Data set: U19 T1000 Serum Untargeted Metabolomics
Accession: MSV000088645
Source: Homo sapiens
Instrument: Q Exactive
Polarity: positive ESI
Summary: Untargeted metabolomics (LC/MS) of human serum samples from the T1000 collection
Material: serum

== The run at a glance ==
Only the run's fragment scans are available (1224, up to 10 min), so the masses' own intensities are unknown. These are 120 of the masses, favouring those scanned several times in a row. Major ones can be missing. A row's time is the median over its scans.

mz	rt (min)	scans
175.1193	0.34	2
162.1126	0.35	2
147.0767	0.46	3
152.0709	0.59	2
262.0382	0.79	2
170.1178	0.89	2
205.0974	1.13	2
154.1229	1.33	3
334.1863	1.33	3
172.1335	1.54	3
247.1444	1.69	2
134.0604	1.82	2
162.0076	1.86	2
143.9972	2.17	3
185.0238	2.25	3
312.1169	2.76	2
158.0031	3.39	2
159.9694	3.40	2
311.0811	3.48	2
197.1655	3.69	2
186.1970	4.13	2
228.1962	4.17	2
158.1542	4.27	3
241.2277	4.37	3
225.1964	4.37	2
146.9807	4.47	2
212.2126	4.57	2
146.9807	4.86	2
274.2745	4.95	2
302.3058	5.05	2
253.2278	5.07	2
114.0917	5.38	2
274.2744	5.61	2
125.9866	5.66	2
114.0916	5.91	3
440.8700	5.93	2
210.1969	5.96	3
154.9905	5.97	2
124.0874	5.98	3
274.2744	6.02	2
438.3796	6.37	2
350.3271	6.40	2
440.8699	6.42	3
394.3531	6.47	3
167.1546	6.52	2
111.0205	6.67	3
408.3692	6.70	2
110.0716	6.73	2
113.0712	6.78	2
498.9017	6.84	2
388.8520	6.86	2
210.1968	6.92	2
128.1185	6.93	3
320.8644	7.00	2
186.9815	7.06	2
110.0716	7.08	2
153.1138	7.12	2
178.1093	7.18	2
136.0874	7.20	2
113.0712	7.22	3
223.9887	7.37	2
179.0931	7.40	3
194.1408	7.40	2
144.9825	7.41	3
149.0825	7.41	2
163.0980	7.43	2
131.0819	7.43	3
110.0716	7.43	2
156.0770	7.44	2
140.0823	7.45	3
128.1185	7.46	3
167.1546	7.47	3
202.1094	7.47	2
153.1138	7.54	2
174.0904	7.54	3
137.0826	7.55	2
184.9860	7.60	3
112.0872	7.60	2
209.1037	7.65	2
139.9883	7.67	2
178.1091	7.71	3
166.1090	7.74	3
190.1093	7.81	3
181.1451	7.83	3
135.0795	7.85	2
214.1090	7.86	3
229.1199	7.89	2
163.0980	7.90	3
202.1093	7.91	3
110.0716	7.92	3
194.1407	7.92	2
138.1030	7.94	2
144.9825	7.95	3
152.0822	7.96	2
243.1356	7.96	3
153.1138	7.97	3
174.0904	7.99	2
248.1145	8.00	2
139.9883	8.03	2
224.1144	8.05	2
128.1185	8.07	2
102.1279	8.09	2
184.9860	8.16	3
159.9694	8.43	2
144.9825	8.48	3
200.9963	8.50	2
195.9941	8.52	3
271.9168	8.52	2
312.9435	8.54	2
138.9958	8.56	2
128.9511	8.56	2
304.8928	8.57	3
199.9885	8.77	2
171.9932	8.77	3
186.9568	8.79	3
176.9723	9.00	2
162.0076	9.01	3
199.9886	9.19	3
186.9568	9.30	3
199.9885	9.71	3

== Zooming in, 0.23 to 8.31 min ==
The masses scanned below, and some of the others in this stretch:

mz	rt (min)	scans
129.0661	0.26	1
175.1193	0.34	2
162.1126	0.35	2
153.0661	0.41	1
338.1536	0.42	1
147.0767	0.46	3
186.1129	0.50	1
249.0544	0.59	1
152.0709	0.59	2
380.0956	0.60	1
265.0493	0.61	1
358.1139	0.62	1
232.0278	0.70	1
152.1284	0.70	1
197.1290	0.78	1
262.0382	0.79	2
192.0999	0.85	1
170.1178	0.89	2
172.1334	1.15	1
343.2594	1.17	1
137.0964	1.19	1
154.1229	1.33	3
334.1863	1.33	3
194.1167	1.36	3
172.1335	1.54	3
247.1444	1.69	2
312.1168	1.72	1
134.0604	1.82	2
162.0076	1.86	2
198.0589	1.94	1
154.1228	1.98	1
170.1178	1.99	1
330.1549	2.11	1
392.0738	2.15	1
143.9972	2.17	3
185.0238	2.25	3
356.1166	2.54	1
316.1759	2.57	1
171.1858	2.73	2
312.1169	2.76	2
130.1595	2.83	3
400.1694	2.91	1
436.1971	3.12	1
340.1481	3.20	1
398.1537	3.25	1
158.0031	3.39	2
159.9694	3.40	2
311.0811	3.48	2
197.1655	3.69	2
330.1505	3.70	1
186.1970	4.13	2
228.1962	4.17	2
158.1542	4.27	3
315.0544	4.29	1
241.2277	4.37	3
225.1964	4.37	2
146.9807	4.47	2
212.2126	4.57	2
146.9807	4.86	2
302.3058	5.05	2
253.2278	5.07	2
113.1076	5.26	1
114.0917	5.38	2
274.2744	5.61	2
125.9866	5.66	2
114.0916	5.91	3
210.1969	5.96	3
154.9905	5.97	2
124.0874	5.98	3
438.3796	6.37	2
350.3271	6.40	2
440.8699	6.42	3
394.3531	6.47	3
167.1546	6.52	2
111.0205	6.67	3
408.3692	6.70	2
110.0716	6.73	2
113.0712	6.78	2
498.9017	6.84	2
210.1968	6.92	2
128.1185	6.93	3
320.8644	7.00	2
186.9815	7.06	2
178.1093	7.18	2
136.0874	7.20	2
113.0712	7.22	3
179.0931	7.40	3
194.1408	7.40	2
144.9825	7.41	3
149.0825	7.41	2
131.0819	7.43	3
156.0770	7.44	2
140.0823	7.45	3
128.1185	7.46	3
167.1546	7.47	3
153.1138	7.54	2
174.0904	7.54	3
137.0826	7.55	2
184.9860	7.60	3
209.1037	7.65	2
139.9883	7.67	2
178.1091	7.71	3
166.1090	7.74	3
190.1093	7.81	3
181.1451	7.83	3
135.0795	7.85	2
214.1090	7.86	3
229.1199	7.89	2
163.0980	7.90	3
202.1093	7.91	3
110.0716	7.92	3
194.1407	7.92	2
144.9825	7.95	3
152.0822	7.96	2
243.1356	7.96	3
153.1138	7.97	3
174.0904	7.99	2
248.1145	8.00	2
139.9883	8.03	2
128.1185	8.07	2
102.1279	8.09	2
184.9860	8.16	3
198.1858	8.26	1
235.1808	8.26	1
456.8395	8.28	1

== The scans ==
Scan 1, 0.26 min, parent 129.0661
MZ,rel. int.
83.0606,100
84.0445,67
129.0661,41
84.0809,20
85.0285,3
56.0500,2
The ion is C5H9N2O2+. Estimated probability 1.00. Likely class: Carboxylic acids and derivatives.
Fragment ions: 83.0606 = C4H7N2+ (CH2O2 lost); 84.0445 = C4H6NO+ (CH3NO lost); 129.0661 = C5H9N2O2+ precursor

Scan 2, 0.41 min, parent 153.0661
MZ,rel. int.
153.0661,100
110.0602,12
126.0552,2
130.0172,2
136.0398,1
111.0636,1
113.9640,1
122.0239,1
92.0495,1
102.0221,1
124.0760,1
The ion is C7H9N2O2+. Estimated probability 1.00. Likely class: Pyridines and derivatives.
Fragment ions: 92.0495 = C6H6N+ (CH3NO2 lost); 110.0602 = C6H8NO+ (HNCO lost); 122.0239 = C6H4NO2+ (CH5N lost); 126.0552 = C6H8NO2+ (HCN lost); 136.0398 = C7H6NO2+ (NH3 lost); 153.0661 = C7H9N2O2+ precursor

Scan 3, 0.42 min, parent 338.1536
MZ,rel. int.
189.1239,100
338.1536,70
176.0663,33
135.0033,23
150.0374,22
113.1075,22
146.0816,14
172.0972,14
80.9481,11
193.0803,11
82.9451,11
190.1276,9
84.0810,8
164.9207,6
C16H24N3O3S+; most likely C16H23N3O3S as [M+H]+. No structure assigned. Estimated probability 0.89.
Fragment ions: 84.0810 = C5H10N+; 113.1075 = C6H13N2+; 146.0816 = C6H12NO3+ (C10H12N2S lost); 150.0374 = C8H8NS+ (C8H16N2O3 lost); 172.0972 = C8H14NO3+ (C8H10N2S lost); 176.0663 = C11H12S+•; 189.1239 = C8H17N2O3+ (C8H7NS lost); 193.0803 = C10H13N2S+ (C6H11NO3 lost); 338.1536 = C16H24N3O3S+ precursor

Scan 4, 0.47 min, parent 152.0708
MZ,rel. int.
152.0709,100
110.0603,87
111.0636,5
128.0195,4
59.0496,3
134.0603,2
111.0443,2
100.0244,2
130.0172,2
The ion is C8H10NO2+. Estimated probability 1.00. Likely class: Phenols.
Fragment ions: 110.0603 = C6H8NO+ (C2H2O lost); 152.0709 = C8H10NO2+ precursor

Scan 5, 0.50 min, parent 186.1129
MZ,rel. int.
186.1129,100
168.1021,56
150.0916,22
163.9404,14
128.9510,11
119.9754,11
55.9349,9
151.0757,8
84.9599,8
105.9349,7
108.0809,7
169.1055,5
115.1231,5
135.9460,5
C9H16NO3+; most likely C9H15NO3 as [M+H]+. No structure assigned. Estimated probability 0.74.
Fragment ions: 108.0809 = C7H10N+ (C2H6O3 lost); 150.0916 = C9H12NO+ (2 H2O lost); 151.0757 = C9H11O2+ (H2O + NH3 lost); 168.1021 = C9H14NO2+ (H2O lost); 186.1129 = C9H16NO3+ precursor

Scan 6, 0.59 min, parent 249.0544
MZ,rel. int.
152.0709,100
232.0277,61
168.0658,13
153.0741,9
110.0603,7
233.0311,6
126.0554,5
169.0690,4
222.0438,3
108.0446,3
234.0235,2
C8H9NO5S, seen as [M+NH4]+; assigned to Paracetamol sulfate, CC(=O)Nc1ccc(OS(=O)(=O)O)cc1. Estimated probability 0.94. Likely class: Organic sulfuric acids and derivatives.
Fragment ions: 110.0603 = C6H8NO+ (C2H5NO4S lost); 126.0554 = C6H8NO2+ (C2H5NO3S lost); 152.0709 = C8H10NO2+ (*Oc1ccc(NC(C)=O)cc1); 168.0658 = C8H10NO3+ (H3NO2S lost); 232.0277 = C8H10NO5S+ (NH3 lost)
Possible structures for C8H9NO5S [M+NH4]+ (probability): Paracetamol sulfate, CC(=O)Nc1ccc(OS(=O)(=O)O)cc1 0.94; other 0.06

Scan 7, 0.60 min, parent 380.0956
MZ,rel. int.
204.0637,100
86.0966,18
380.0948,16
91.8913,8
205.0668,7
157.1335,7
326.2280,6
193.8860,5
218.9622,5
C15H19NNaO9+; most likely C15H19NO9 as [M+Na]+. No structure assigned. Estimated probability 0.95.
Fragment ions: 86.0966 = C5H12N+; 204.0637 = C9H11NNaO3+ (C6H8O6 lost); 380.0948 = C15H19NNaO9+ precursor

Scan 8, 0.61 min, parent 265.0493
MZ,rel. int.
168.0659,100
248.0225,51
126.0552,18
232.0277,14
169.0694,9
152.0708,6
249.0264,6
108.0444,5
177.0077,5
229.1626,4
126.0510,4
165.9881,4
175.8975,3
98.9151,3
C8H13N2O6S+; most likely C8H9NO6S as [M+NH4]+. No structure assigned. Estimated probability 0.94. Likely class: Organic sulfuric acids and derivatives.
Fragment ions: 108.0444 = C6H6NO+ (C2H7NO5S lost); 126.0552 = C6H8NO2+ (C2H5NO4S lost); 168.0659 = C8H10NO3+ (H3NO3S lost); 248.0225 = C8H10NO6S+ (NH3 lost)

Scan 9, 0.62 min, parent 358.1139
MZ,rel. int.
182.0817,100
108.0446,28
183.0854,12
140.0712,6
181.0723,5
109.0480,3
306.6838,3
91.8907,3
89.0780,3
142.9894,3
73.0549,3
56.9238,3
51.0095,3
Appears at about the same time as scan 7, and together they fit one molecule, C15H19NO9, as [M+Na]+ there and [M+H]+ here. The ion is then C15H20NO9+.
Fragment ions: 108.0446 = C6H6NO+; 140.0712 = C7H10NO2+; 182.0817 = C9H12NO3+ (C6H8O6 lost)

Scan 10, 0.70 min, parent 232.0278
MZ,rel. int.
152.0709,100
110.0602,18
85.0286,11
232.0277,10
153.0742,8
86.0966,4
C8H9NO5S, seen as [M+H]+; assigned to Paracetamol sulfate, CC(=O)Nc1ccc(OS(=O)(=O)O)cc1. Estimated probability 0.91. Likely class: Organic sulfuric acids and derivatives.
Fragment ions: 85.0286 = C4H5O2+ (C4H5NO3S lost); 110.0602 = C6H8NO+ (C2H2O4S lost); 152.0709 = C8H10NO2+ (*Oc1ccc(NC(C)=O)cc1); 232.0277 = C8H10NO5S+ precursor
Possible structures for C8H9NO5S [M+H]+ (probability): Paracetamol sulfate, CC(=O)Nc1ccc(OS(=O)(=O)O)cc1 0.91; other 0.09

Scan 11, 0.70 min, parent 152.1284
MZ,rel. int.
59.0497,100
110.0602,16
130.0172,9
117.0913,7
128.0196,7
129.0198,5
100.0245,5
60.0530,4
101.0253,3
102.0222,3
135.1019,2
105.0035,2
C6H18NO3+; most likely C6H14O3 as [M+NH4]+. No structure assigned. Estimated probability 0.93. Likely class: Organooxygen compounds.
Fragment ions: 59.0497 = C3H7O+; 117.0913 = C6H13O2+ (H2O + NH3 lost)
Possible structures for C6H14O3 [M+NH4]+ (probability): poly(propylene glycol) macromolecule, CC(O)COC(C)CO 0.11; 1,1'-oxydi-2-propanol, CC(O)COCC(C)O 0.07; other 0.82

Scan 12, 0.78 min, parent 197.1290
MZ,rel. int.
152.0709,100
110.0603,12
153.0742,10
The ion is C10H17N2O2+. Estimated probability 0.92.
Fragment ions: 110.0603 = C6H8NO+ (C4H9NO lost); 152.0709 = C8H10NO2+ (C2H7N lost)
Possible structures for C10H13NO2 [M+NH4]+ (probability): phenacetin, CCOc1ccc(NC(C)=O)cc1 0.50; 3,4-Methylenedioxyamphetamine (MDA), CC(N)Cc1ccc2c(c1)OCO2 0.04; other 0.46

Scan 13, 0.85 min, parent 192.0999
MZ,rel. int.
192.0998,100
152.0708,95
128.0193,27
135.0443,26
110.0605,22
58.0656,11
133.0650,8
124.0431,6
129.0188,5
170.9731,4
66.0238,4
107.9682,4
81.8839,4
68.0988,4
Ion formula probably C9H15NNaO2+. Another ion of the same compound would help confirm this.

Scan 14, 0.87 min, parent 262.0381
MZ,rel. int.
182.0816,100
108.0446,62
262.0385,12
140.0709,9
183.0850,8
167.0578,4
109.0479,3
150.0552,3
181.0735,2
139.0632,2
C9H12NO6S+; most likely C9H11NO6S as [M+H]+. No structure assigned. Estimated probability 0.99. Likely class: Organic sulfuric acids and derivatives.
Fragment ions: 108.0446 = C6H6NO+ (C3H6O5S lost); 140.0709 = C7H10NO2+ (C2H2O4S lost); 182.0816 = C9H12NO3+ (SO3 lost); 262.0385 = C9H12NO6S+ precursor
Possible structures for C9H11NO6S [M+H]+ (probability): (4-acetamido-2-methoxyphenyl) hydrogen sulfate, COc1cc(NC(C)=O)ccc1OS(=O)(=O)O 0.44; COc1ccc(NC(C)=O)cc1OS(=O)(=O)O (in silico) 0.08; other 0.48

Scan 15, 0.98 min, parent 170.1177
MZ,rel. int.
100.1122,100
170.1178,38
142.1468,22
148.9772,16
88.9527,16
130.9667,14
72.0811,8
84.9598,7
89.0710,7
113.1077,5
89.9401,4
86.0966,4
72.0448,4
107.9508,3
Ion formula probably C9H16NO2+. Estimated probability 0.88.
Fragment ions: 72.0448 = C3H6NO+ (C6H10O lost); 72.0811 = C4H10N+ (C5H6O2 lost); 86.0966 = C5H12N+ (C4H4O2 lost); 100.1122 = C6H14N+ (C3H2O2 lost); 170.1178 = C9H16NO2+ precursor

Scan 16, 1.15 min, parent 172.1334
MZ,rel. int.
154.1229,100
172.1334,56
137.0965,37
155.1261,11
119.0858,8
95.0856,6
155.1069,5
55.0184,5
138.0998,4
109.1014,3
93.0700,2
Level 2: gabapentin | C9H17NO2 | [M+H]+ | NCC1(CC(=O)O)CCCCC1. Compound class: Carboxylic acids and derivatives.
Fragment ions: 55.0184 = C3H3O+ (C6H15NO lost); 93.0700 = C7H9+; 95.0856 = C7H11+ (C2H7NO2 lost); 109.1014 = C8H13+ (CH5NO2 lost); 119.0858 = C9H11+ (2 H2O + NH3 lost); 137.0965 = C9H13O+ (H2O + NH3 lost); 154.1229 = C9H16NO+ (H2O lost); 155.1069 = C9H15O2+ (NH3 lost); 172.1334 = C9H18NO2+ precursor

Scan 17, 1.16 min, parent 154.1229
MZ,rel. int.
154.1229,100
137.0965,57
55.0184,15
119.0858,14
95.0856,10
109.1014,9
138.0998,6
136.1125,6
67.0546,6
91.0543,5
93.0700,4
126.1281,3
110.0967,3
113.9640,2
The ion is C9H16NO+. Estimated probability 1.00.
Fragment ions: 55.0184 = C3H3O+ (C6H13N lost); 67.0546 = C5H7+ (C4H9NO lost); 91.0543 = C7H7+; 93.0700 = C7H9+ (C2H7NO lost); 95.0856 = C7H11+ (C2H5NO lost); 109.1014 = C8H13+ (CH3NO lost); 110.0967 = C7H12N+ (C2H4O lost); 119.0858 = C9H11+ (H2O + NH3 lost); 126.1281 = C8H16N+ (CO lost); 136.1125 = C9H14N+ (H2O lost); 137.0965 = C9H13O+ (NH3 lost); 154.1229 = C9H16NO+ precursor

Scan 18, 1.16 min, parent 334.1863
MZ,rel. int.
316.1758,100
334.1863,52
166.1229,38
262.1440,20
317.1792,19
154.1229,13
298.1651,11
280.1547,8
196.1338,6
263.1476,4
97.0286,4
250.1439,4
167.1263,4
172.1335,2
C15H28NO7+; most likely C15H27NO7 as [M+H]+. No structure assigned. Estimated probability 0.92.
Fragment ions: 154.1229 = C9H16NO+ (C6H12O6 lost); 166.1229 = C10H16NO+ (C5H12O6 lost); 196.1338 = C11H18NO2+ (C4H10O5 lost); 262.1440 = C15H20NO3+; 280.1547 = C15H22NO4+ (3 H2O lost); 298.1651 = C15H24NO5+ (2 H2O lost); 316.1758 = C15H26NO6+ (H2O lost); 334.1863 = C15H28NO7+ precursor

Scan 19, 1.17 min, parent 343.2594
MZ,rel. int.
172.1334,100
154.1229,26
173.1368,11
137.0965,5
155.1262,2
Comes out with scan 16, and together they fit one molecule, C9H17NO2, as [M+H]+ there and [2M+H]+ here. The ion is then C18H35N2O4+.
Fragment ions: 137.0965 = C9H13O+; 154.1229 = C9H16NO+ (C9H19NO3 lost); 172.1334 = C9H18NO2+ (C9H17NO2 lost)

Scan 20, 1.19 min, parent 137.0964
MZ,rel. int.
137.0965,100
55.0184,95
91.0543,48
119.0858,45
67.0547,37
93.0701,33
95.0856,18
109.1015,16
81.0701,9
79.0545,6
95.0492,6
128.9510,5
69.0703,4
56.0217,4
The ion is C9H13O+. Possibly formed in the source. Estimated probability 0.99.
Fragment ions: 55.0184 = C3H3O+ (C6H10 lost); 67.0547 = C5H7+ (C4H6O lost); 69.0703 = C5H9+ (C4H4O lost); 79.0545 = C6H7+ (C3H6O lost); 81.0701 = C6H9+ (C3H4O lost); 91.0543 = C7H7+ (C2H6O lost); 93.0701 = C7H9+ (C2H4O lost); 95.0492 = C6H7O+ (C3H6 lost); 95.0856 = C7H11+ (C2H2O lost); 109.1015 = C8H13+ (CO lost); 119.0858 = C9H11+ (H2O lost); 137.0965 = C9H13O+ precursor

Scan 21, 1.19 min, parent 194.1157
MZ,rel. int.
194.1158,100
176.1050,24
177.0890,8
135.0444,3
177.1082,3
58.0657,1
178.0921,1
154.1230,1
C9H17NO2, seen as [M+Na]+; assigned to gabapentin, NCC1(CC(=O)O)CCCCC1. Estimated probability 0.96. Likely class: Carboxylic acids and derivatives.
Fragment ions: 176.1050 = C9H15NNaO+ (H2O lost); 177.0890 = C9H14NaO2+ (NH3 lost); 194.1158 = C9H17NNaO2+ precursor
Possible structures for C9H17NO2 [M+Na]+ (probability): gabapentin, NCC1(CC(=O)O)CCCCC1 0.96; other 0.04

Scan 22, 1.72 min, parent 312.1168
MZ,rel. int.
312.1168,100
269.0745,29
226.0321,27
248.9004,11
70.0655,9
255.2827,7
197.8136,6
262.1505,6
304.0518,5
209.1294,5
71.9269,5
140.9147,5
Ion formula probably C17H18N3OS+. Estimated probability 0.59.
Fragment ions: 70.0655 = C4H8N+; 226.0321 = C13H8NOS+ (C4H10N2 lost); 269.0745 = C15H13N2OS+ (C2H5N lost); 312.1168 = C17H18N3OS+ precursor
Possible structures for C17H17N3OS [M+H]+ (probability): 6-piperazin-1-ylbenzo[b][1,4]benzothiazepin-2-ol, Oc1ccc2c(c1)Sc1ccccc1C(N1CCNCC1)=N2 0.43; other 0.57

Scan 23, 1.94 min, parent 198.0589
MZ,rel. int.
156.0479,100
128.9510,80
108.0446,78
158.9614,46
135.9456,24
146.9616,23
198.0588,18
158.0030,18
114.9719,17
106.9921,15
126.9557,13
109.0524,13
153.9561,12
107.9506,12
Ion formula probably C9H12NO2S+.

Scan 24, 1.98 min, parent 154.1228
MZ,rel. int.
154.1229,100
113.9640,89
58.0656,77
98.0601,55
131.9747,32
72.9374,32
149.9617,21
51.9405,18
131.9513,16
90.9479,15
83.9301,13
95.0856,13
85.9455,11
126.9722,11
The ion is C9H16NO+. Much of the strong signal is not assigned to this ion.

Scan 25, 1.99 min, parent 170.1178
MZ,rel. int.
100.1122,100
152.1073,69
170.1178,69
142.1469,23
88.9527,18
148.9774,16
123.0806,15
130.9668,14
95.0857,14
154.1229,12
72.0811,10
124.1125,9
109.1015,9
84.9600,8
Ion formula probably C9H16NO2+. Estimated probability 0.88.
Fragment ions: 72.0811 = C4H10N+ (C5H6O2 lost); 95.0857 = C7H11+ (C2H5NO2 lost); 100.1122 = C6H14N+ (C3H2O2 lost); 109.1015 = C8H13+ (CH3NO2 lost); 123.0806 = C8H11O+ (CH5NO lost); 124.1125 = C8H14N+ (CH2O2 lost); 152.1073 = C9H14NO+ (H2O lost); 170.1178 = C9H16NO2+ precursor

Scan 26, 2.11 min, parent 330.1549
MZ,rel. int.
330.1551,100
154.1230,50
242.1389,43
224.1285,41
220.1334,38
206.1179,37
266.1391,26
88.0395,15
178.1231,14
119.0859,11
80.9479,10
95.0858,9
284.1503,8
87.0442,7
Ion formula probably C15H24NO7+. Estimated probability 0.74.
Fragment ions: 87.0442 = C4H7O2+; 88.0395 = C3H6NO2+; 95.0858 = C7H11+; 119.0859 = C9H11+; 154.1230 = C9H16NO+ (C6H8O6 lost); 178.1231 = C11H16NO+ (C4H8O6 lost); 206.1179 = C12H16NO2+ (C3H8O5 lost); 220.1334 = C13H18NO2+ (C2H6O5 lost); 224.1285 = C12H18NO3+ (C3H6O4 lost); 242.1389 = C12H20NO4+ (C3H4O3 lost); 266.1391 = C14H20NO4+ (CH2O2 + H2O lost); 284.1503 = C14H22NO5+ (CH2O2 lost); 330.1551 = C15H24NO7+ precursor

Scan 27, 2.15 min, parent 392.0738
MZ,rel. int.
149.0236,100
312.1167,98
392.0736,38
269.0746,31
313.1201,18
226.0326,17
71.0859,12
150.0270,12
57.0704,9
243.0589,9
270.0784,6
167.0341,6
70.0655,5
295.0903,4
C17H18N3O4S2+; most likely C17H17N3O4S2 as [M+H]+. No structure assigned. Estimated probability 0.93. Likely class: Benzothiazepines.
Fragment ions: 57.0704 = C4H9+; 70.0655 = C4H8N+; 71.0859 = C5H11+; 149.0236 = C8H5O3+; 167.0341 = C8H7O4+; 243.0589 = C13H11N2OS+ (C4H7NO3S lost); 269.0746 = C15H13N2OS+ (C2H5NO3S lost); 295.0903 = C17H15N2OS+ (H3NO3S lost); 312.1167 = C17H18N3OS+ (SO3 lost); 392.0736 = C17H18N3O4S2+ precursor
Possible structures for C17H17N3O4S2 [M+H]+ (probability): O=S(=O)(O)Oc1ccc2c(c1)Sc1ccccc1C(N1CCNCC1)=N2 (in silico) 0.18; other 0.82

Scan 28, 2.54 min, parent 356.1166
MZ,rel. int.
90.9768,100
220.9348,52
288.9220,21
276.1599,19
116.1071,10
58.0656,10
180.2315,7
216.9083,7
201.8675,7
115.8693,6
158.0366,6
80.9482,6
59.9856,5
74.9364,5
The ion is C16H22NO6S+. A better scan would help confirm this. Much of the strong signal is not assigned to this ion.

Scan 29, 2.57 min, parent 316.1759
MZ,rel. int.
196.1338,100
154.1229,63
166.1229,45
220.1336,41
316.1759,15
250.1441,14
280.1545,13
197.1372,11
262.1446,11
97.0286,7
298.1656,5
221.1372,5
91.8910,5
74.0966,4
C15H26NO6+; most likely C15H25NO6 as [M+H]+. No structure assigned. Estimated probability 0.85.
Fragment ions: 74.0966 = C4H12N+; 97.0286 = C5H5O2+; 154.1229 = C9H16NO+ (C6H10O5 lost); 166.1229 = C10H16NO+ (C5H10O5 lost); 196.1338 = C11H18NO2+ (C4H8O4 lost); 220.1336 = C13H18NO2+; 250.1441 = C14H20NO3+; 262.1446 = C15H20NO3+ (3 H2O lost); 280.1545 = C15H22NO4+ (2 H2O lost); 298.1656 = C15H24NO5+ (H2O lost); 316.1759 = C15H26NO6+ precursor

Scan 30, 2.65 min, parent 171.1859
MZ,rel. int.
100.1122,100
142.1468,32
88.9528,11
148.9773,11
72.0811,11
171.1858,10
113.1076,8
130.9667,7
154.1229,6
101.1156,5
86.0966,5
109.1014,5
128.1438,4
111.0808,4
C10H23N2+; most likely C10H22N2 as [M+H]+. No structure assigned. Estimated probability 0.88.
Fragment ions: 72.0811 = C4H10N+ (C6H13N lost); 86.0966 = C5H12N+ (C5H11N lost); 100.1122 = C6H14N+ (C4H9N lost); 113.1076 = C6H13N2+ (C4H10 lost); 128.1438 = C8H18N+ (C2H5N lost); 171.1858 = C10H23N2+ precursor
Possible structures for C10H22N2 [M+H]+ (probability): N,N,N',N'-tetraethylethene-1,2-diamine, CCN(C=CN(CC)CC)CC 0.17; other 0.83

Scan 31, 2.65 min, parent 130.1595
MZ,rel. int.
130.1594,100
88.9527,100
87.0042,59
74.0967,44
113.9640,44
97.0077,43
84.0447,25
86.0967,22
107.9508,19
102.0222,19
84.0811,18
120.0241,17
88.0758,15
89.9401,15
Ion formula probably C8H20N+. A better scan would help confirm this. Much of the strong signal is not assigned to this ion.

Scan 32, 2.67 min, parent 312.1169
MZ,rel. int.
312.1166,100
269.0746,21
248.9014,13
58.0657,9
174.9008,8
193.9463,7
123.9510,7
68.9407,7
The ion is C17H18N3OS+. A better scan would help confirm this.

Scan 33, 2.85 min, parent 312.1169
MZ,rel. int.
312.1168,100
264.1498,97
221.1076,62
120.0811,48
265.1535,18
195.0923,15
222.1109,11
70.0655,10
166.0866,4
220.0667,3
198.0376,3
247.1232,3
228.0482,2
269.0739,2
[M+H]+ of C17H17N3OS, probably 6-piperazin-1-ylbenzo[b][1,4]benzothiazepine 11-oxide, O=S1c2ccccc2N=C(N2CCNCC2)c2ccccc21. Estimated probability 0.74. Likely class: Benzothiazepines.
Fragment ions: 70.0655 = C4H8N+; 120.0811 = C8H10N+ (C9H8N2OS lost); 195.0923 = C13H11N2+ (C4H7NOS lost); 221.1076 = C15H13N2+ (C2H5NOS lost); 264.1498 = C17H18N3+ (OS lost); 312.1168 = C17H18N3OS+ precursor
Possible structures for C17H17N3OS [M+H]+ (probability): 6-piperazin-1-ylbenzo[b][1,4]benzothiazepine 11-oxide, O=S1c2ccccc2N=C(N2CCNCC2)c2ccccc21 0.74; other 0.26

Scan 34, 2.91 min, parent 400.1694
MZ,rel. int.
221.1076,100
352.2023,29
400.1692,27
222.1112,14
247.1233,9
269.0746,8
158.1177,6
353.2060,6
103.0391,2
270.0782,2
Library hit: Quetiapine Sulfoxide; C21H25N3O3S; [M+H]+; C1CN(CCOCCO)CCN1C1=Nc2ccccc2[S+]([O-])c2ccccc21. Class: Organoheterocyclic compounds / Benzothiazepines.
Fragment ions: 158.1177 = C8H16NO2+; 221.1076 = C15H13N2+ (C6H13NO3S lost); 247.1233 = C17H15N2+ (C4H11NO3S lost); 269.0746 = C15H13N2OS+ (C6H13NO2 lost); 352.2023 = C21H26N3O2+ (OS lost); 400.1692 = C21H26N3O3S+ precursor

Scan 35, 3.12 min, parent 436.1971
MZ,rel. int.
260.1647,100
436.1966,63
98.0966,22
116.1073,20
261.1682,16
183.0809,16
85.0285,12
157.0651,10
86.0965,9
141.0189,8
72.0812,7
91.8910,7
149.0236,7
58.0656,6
[M+H]+ of C22H29NO8; probably Propranolol glucuronide, CC(C)NCC(COc1cccc2ccccc12)OC1OC(C(=O)O)C(O)C(O)C1O or a near isomer. Estimated probability 0.70.
Fragment ions: 58.0656 = C3H8N+; 72.0812 = C4H10N+; 85.0285 = C4H5O2+; 86.0965 = C5H12N+; 98.0966 = C6H12N+; 116.1073 = C6H14NO+; 141.0189 = C6H5O4+; 149.0236 = C8H5O3+; 157.0651 = C11H9O+; 183.0809 = C13H11O+; 260.1647 = C16H22NO2+ (C6H8O6 lost); 436.1966 = C22H30NO8+ precursor

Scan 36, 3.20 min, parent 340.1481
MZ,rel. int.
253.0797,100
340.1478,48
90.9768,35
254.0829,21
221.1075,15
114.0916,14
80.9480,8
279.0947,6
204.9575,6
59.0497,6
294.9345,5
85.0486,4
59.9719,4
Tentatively Quetiapine Hydroxy Impurity, OCCN1CCN(C2=Nc3ccccc3Sc3ccccc32)CC1 (C19H21N3OS, [M+H]+). Estimated probability 0.65. Likely class: Benzothiazepines.
Fragment ions: 59.0497 = C3H7O+; 114.0916 = C6H12NO+; 221.1075 = C15H13N2+ (C4H9NOS lost); 253.0797 = C15H13N2S+ (C4H9NO lost); 279.0947 = C17H15N2S+ (C2H7NO lost); 340.1478 = C19H22N3OS+ precursor
Possible structures for C19H21N3OS [M+H]+ (probability): Quetiapine Hydroxy Impurity, OCCN1CCN(C2=Nc3ccccc3Sc3ccccc32)CC1 0.65; [CH2-][S+]1C2=C(C=C=C2)C(N2CCN(CCO)CC2)=Nc2ccccc21 (in silico) 0.03; other 0.32

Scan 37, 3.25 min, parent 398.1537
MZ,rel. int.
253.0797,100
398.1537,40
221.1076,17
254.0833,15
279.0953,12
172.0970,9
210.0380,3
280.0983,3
[M+H]+ of C21H23N3O3S, probably O=C(O)COCCN1CCN(C2=Nc3ccccc3Sc3ccccc32)CC1. Estimated probability 0.74. Likely class: Benzothiazepines.
Fragment ions: 172.0970 = C8H14NO3+; 221.1076 = C15H13N2+ (C6H11NO3S lost); 253.0797 = C15H13N2S+ (C6H11NO3 lost); 279.0953 = C17H15N2S+ (C4H9NO3 lost); 398.1537 = C21H24N3O3S+ precursor
Possible structures for C21H23N3O3S [M+H]+ (probability): O=C(O)COCCN1CCN(C2=Nc3ccccc3Sc3ccccc32)CC1 0.74; other 0.26

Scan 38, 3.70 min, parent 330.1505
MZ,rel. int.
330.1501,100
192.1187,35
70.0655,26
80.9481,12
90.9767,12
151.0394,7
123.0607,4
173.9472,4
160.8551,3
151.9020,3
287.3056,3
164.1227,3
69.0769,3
Tentatively Paroxetine, Fc1ccc(C2CCNCC2COc2ccc3c(c2)OCO3)cc1 (C19H20FNO3, [M+H]+). Estimated probability 0.62. Likely class: Piperidines. A better scan would help confirm this.
Fragment ions: 70.0655 = C4H8N+; 123.0607 = C8H8F+; 151.0394 = C8H7O3+ (C11H14FN lost); 192.1187 = C12H15FN+ (C7H6O3 lost); 330.1501 = C19H21FNO3+ precursor
Possible structures for C19H20FNO3 [M+H]+ (probability): Paroxetine, Fc1ccc(C2CCNCC2COc2ccc3c(c2)OCO3)cc1 0.62; other 0.38

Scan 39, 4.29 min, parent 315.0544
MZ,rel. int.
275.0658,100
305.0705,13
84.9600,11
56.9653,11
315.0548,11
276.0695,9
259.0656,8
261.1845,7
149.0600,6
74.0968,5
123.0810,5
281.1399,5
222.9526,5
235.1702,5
Fragments with one fitting formula: 123.0810 C8H11O+, 74.0968 C4H12N+. No confident formula. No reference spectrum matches.

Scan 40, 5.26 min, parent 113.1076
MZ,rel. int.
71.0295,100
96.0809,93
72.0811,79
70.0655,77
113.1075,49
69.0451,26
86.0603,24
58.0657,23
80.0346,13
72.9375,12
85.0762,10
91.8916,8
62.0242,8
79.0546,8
The ion is C6H13N2+. Estimated probability 1.00.
Fragment ions: 58.0657 = C3H8N+ (C3H5N lost); 69.0451 = C3H5N2+ (C3H8 lost); 70.0655 = C4H8N+ (C2H5N lost); 72.0811 = C4H10N+ (C2H3N lost); 85.0762 = C4H9N2+ (C2H4 lost); 96.0809 = C6H10N+ (NH3 lost); 113.1075 = C6H13N2+ precursor

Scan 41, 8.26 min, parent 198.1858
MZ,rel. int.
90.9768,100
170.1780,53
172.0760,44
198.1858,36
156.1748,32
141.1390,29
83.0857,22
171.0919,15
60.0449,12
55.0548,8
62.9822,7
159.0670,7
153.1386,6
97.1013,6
Ion formula probably C12H24NO+. The call may need more than this one scan. Much of the strong signal is not assigned to this ion.

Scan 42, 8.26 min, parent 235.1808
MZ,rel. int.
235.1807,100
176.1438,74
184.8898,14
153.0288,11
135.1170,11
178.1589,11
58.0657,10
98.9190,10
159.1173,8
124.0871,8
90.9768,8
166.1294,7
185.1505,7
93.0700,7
Ion formula probably C14H23N2O+. A better scan would help confirm this. Estimated probability 0.81.
Fragment ions: 58.0657 = C3H8N+ (C11H15NO lost); 93.0700 = C7H9+ (C7H14N2O lost); 135.1170 = C10H15+ (C4H8N2O lost); 159.1173 = C12H15+ (C2H8N2O lost); 176.1438 = C12H18N+ (C2H5NO lost); 178.1589 = C12H20N+ (C2H3NO lost); 235.1807 = C14H23N2O+ precursor

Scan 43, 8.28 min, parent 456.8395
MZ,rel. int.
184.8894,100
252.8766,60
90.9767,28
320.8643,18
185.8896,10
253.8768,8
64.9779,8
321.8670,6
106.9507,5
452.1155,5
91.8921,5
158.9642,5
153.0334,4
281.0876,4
Reads as inorganic or metal-containing ion. Estimated probability 0.80.

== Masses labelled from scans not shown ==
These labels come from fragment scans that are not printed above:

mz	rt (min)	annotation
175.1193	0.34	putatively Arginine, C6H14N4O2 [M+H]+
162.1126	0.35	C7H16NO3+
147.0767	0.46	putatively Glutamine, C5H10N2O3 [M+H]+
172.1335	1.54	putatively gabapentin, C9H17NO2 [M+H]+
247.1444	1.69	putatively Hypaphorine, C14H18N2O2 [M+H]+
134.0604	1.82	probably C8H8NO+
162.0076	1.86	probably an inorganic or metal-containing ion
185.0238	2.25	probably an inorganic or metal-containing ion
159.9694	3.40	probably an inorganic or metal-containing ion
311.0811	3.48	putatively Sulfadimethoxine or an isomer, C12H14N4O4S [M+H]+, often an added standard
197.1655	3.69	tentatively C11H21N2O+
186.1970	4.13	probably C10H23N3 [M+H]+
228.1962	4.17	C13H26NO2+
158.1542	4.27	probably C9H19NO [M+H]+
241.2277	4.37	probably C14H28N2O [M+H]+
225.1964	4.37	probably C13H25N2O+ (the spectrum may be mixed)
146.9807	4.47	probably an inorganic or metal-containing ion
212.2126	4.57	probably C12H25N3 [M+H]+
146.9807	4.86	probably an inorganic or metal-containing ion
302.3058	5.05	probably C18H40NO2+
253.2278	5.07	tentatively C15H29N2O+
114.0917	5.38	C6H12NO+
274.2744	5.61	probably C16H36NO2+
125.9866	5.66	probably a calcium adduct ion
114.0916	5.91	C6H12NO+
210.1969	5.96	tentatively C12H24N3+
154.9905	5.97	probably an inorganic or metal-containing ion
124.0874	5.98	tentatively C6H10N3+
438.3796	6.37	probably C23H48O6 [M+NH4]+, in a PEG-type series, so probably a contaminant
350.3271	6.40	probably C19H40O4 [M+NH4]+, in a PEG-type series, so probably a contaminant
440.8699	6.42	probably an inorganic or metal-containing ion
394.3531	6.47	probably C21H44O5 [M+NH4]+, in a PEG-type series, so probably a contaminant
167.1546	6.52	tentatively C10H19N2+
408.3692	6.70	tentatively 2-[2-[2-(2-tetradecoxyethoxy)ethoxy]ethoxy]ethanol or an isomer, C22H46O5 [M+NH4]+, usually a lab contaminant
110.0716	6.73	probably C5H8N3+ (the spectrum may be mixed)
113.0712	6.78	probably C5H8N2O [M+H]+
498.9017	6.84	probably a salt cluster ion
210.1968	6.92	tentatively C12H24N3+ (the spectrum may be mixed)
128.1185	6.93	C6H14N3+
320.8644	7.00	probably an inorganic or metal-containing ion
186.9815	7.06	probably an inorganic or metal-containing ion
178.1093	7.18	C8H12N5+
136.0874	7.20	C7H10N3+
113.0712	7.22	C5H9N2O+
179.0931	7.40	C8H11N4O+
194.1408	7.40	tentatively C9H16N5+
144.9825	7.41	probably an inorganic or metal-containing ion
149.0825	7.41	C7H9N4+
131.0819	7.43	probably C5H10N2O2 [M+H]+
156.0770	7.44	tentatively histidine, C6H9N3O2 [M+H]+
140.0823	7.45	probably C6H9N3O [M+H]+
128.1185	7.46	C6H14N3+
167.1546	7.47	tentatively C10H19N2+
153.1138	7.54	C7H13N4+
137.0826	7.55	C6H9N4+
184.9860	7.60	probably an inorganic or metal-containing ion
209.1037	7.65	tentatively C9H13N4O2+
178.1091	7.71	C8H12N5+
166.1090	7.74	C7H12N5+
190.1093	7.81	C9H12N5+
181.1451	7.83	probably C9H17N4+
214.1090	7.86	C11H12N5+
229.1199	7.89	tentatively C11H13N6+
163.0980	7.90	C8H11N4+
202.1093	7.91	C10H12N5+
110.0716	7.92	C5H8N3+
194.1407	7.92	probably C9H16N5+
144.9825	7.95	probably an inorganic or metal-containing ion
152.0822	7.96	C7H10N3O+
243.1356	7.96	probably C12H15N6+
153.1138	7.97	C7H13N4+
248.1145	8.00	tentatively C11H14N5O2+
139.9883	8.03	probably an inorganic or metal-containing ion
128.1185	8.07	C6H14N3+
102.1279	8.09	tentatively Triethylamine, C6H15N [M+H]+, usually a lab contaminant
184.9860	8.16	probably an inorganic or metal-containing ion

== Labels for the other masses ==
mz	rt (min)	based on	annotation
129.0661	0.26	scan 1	C5H9N2O2+
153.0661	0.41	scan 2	C7H9N2O2+
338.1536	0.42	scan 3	probably C16H23N3O3S [M+H]+
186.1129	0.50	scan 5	probably C9H15NO3 [M+H]+
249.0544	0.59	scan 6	Paracetamol sulfate, C8H9NO5S [M+NH4]+
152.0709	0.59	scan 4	C8H10NO2+
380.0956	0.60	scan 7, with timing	probably [M+Na]+ of the molecule that gives 358.1139 (C15H19NO9)
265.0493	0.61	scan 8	probably C8H9NO6S [M+NH4]+
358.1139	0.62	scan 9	probably C15H19NO9 [M+H]+
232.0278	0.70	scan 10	Paracetamol sulfate, C8H9NO5S [M+H]+
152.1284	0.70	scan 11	probably C6H14O3 [M+NH4]+
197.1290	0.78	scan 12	C10H17N2O2+
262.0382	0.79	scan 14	probably C9H11NO6S [M+H]+
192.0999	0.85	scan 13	tentatively C9H15NNaO2+
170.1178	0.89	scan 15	tentatively C9H16NO2+
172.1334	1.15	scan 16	putatively gabapentin, C9H17NO2 [M+H]+
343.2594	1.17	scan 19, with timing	probably [2M+H]+ of the molecule that gives 172.1334 (putatively gabapentin)
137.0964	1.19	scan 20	C9H13O+
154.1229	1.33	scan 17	C9H16NO+
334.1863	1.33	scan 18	probably C15H27NO7 [M+H]+
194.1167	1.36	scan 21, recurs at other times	gabapentin, C9H17NO2 [M+Na]+ (perhaps background, or a peak's tail)
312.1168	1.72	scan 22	tentatively C17H18N3OS+
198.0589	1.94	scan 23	tentatively C9H12NO2S+
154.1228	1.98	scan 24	probably C9H16NO+ (the spectrum may be mixed)
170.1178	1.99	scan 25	tentatively C9H16NO2+
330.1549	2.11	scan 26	tentatively C15H24NO7+
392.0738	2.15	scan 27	probably C17H17N3O4S2 [M+H]+
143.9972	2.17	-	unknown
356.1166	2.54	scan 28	probably C16H22NO6S+ (the spectrum may be mixed)
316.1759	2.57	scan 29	probably C15H25NO6 [M+H]+
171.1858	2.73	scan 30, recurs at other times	probably C10H22N2 [M+H]+ (perhaps background, or a peak's tail)
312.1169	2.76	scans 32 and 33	likely 6-piperazin-1-ylbenzo[b][1,4]benzothiazepine 11-oxide, C17H17N3OS [M+H]+
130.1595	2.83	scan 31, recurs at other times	tentatively C8H20N+ (the spectrum may be mixed) (perhaps background, or a peak's tail)
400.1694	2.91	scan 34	putatively Quetiapine Sulfoxide, C21H25N3O3S [M+H]+
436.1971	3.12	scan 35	likely Propranolol glucuronide or an isomer, C22H29NO8 [M+H]+
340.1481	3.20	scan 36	tentatively Quetiapine Hydroxy Impurity, C19H21N3OS [M+H]+
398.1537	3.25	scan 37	likely O=C(O)COCCN1CCN(C2=Nc3ccccc3Sc3ccccc32)CC1, C21H23N3O3S [M+H]+
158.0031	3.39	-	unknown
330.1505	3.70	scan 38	tentatively Paroxetine, C19H20FNO3 [M+H]+
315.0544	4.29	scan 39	unknown
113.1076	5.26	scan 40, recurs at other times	C6H13N2+ (perhaps background, or a peak's tail)
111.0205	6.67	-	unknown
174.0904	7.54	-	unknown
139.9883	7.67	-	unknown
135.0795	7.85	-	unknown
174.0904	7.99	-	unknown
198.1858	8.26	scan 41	tentatively C12H24NO+ (the spectrum may be mixed)
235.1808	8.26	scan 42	tentatively C14H23N2O+
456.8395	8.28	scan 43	probably an inorganic or metal-containing ion

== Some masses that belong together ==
- At 0.62 min, 2 masses probably come from one molecule, C15H19NO9: 358.1139 [M+H]+ and 380.0956 [M+Na]+.
- At 1.15 min, 2 masses probably come from one molecule, putatively gabapentin (C9H17NO2): 172.1334 [M+H]+ and 343.2594 [2M+H]+.